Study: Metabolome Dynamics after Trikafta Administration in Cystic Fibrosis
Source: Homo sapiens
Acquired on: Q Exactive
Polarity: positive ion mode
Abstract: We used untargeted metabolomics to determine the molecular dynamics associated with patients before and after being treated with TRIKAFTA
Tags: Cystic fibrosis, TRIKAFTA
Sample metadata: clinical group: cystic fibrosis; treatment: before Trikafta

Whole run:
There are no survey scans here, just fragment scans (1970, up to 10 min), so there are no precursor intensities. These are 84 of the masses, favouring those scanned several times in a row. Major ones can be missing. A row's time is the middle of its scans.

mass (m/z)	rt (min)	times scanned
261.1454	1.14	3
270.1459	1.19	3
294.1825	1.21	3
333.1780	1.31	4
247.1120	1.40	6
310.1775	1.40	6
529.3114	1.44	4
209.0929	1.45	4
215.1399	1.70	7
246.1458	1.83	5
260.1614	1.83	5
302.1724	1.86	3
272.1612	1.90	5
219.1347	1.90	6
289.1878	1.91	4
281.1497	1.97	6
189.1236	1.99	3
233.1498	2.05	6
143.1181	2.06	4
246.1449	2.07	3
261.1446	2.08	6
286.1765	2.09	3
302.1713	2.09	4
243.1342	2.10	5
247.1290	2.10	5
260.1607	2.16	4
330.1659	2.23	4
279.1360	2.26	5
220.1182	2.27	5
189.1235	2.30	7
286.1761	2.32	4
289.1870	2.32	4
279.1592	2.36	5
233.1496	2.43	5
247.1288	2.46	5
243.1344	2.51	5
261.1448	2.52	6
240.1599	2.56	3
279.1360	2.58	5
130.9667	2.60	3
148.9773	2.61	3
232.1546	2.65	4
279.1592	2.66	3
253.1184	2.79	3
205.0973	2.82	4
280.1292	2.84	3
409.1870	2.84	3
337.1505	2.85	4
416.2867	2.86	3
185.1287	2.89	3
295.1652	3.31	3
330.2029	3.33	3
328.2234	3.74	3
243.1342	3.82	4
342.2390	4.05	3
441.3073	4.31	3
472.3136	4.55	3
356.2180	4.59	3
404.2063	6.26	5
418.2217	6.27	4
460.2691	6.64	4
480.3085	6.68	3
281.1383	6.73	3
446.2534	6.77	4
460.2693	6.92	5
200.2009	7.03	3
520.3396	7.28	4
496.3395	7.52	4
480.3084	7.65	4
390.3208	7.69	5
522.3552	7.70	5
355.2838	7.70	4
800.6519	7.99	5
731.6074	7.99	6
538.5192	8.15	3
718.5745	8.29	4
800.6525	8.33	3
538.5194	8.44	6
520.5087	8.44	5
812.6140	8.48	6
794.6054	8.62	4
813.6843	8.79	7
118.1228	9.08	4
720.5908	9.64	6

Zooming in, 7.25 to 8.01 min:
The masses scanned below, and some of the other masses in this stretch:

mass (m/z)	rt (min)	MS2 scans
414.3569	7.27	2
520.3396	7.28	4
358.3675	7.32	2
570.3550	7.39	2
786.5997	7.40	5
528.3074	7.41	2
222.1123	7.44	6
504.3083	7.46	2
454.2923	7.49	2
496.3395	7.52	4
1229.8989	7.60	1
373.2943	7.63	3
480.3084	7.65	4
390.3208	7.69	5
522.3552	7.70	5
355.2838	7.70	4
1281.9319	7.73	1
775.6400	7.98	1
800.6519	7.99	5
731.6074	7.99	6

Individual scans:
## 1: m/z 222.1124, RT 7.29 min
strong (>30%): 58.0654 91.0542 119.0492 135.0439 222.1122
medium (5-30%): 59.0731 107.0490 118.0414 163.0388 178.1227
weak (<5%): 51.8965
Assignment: The ion is C12H16NO3+. Estimated probability 1.00.
Annotated peaks: 58.0654 C3H8N+ loss of C9H8O3; 91.0542 C7H7+ loss of C5H9NO3; 107.0490 C7H7O+ loss of C5H9NO2; 118.0414 C8H6O+•; 119.0492 C8H7O+ loss of C4H9NO2; 135.0439 C8H7O2+ loss of C4H9NO; 163.0388 C9H7O3+ loss of C3H9N; 178.1227 C11H16NO+ loss of CO2; 222.1122 C12H16NO3+ (precursor)

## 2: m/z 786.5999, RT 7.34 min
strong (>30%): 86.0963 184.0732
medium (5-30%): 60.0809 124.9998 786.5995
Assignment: Fragments are those of a phosphatidylcholine. Mass fits PC 36:2, C44H84NO8P, as [M+H]+.
Annotated peaks: 60.0809 C3H10N+; 86.0963 C5H12N+; 124.9998 C2H6O4P+; 184.0732 C5H15NO4P+; 786.5995 C44H85NO8P+ (precursor)

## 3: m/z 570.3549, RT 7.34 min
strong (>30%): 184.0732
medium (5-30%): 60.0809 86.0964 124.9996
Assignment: The ion is C30H53NO7P+. Estimated probability 1.00. Class: Glycerophospholipids.
Annotated peaks: 60.0809 C3H10N+; 86.0964 C5H12N+; 124.9996 C2H6O4P+; 184.0732 C5H15NO4P+

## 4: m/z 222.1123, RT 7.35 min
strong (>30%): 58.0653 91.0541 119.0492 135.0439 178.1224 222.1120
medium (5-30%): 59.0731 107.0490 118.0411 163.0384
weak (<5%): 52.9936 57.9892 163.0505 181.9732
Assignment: The ion is C12H16NO3+. Estimated probability 1.00.
Annotated peaks: 58.0653 C3H8N+ loss of C9H8O3; 91.0541 C7H7+ loss of C5H9NO3; 107.0490 C7H7O+ loss of C5H9NO2; 118.0411 C8H6O+•; 119.0492 C8H7O+ loss of C4H9NO2; 135.0439 C8H7O2+ loss of C4H9NO; 163.0384 C9H7O3+ loss of C3H9N; 178.1224 C11H16NO+ loss of CO2; 222.1120 C12H16NO3+ (precursor)

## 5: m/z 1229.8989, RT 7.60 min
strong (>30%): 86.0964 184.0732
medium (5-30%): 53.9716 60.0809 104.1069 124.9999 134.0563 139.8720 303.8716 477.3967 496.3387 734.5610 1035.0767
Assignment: By mass alone: 104.1069 C5H14NO+, 86.0964 C5H12N+, 60.0809 C3H10N+. Possible markers: 104.1069 (choline). No formula scored well. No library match.

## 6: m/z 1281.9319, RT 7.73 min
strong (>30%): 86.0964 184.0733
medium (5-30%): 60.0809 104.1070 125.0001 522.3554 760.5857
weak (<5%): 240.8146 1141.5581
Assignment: By mass alone: 104.1070 C5H14NO+, 86.0964 C5H12N+, 60.0809 C3H10N+. Possible markers: 104.1070 (choline). No formula scored well. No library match.

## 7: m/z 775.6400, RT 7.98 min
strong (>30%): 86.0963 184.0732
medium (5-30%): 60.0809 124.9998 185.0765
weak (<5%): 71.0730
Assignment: Likely the lipid PC O-36:1 (C44H88NO7P, [M+H]+). The selected precursor is its M+1 isotope peak. Estimated probability 0.89.

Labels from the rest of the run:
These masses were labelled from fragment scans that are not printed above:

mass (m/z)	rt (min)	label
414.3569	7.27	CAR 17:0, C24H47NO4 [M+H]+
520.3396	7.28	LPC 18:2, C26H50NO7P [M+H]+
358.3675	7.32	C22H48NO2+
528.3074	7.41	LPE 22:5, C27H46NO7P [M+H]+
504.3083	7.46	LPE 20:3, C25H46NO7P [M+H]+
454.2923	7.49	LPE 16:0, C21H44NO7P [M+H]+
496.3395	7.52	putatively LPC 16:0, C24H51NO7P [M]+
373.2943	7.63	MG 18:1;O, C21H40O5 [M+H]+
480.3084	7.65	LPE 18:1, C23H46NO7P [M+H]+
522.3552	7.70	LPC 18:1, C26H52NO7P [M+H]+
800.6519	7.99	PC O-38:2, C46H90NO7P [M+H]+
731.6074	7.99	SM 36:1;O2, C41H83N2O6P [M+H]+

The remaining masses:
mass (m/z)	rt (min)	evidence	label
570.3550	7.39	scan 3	C30H53NO7P+
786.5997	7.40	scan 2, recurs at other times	PC 36:2, C44H84NO8P [M+H]+ (perhaps background, or a peak's tail)
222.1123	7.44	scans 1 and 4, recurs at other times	C12H16NO3+ (perhaps background, or a peak's tail)
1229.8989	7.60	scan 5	unlabelled
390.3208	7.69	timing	probably [M+NH4]+ of the molecule that gives 373.2943 (MG 18:1;O)
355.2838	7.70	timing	probably [M+H-H2O]+ of the molecule that gives 373.2943 (MG 18:1;O)
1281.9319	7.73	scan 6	unlabelled
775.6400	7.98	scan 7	perhaps an isotope peak of C44H89NO7P+

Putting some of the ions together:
- At 7.63 min, 3 masses probably come from one molecule, MG 18:1;O (C21H40O5): 373.2943 [M+H]+, 390.3208 [M+NH4]+ and 355.2838 [M+H-H2O]+.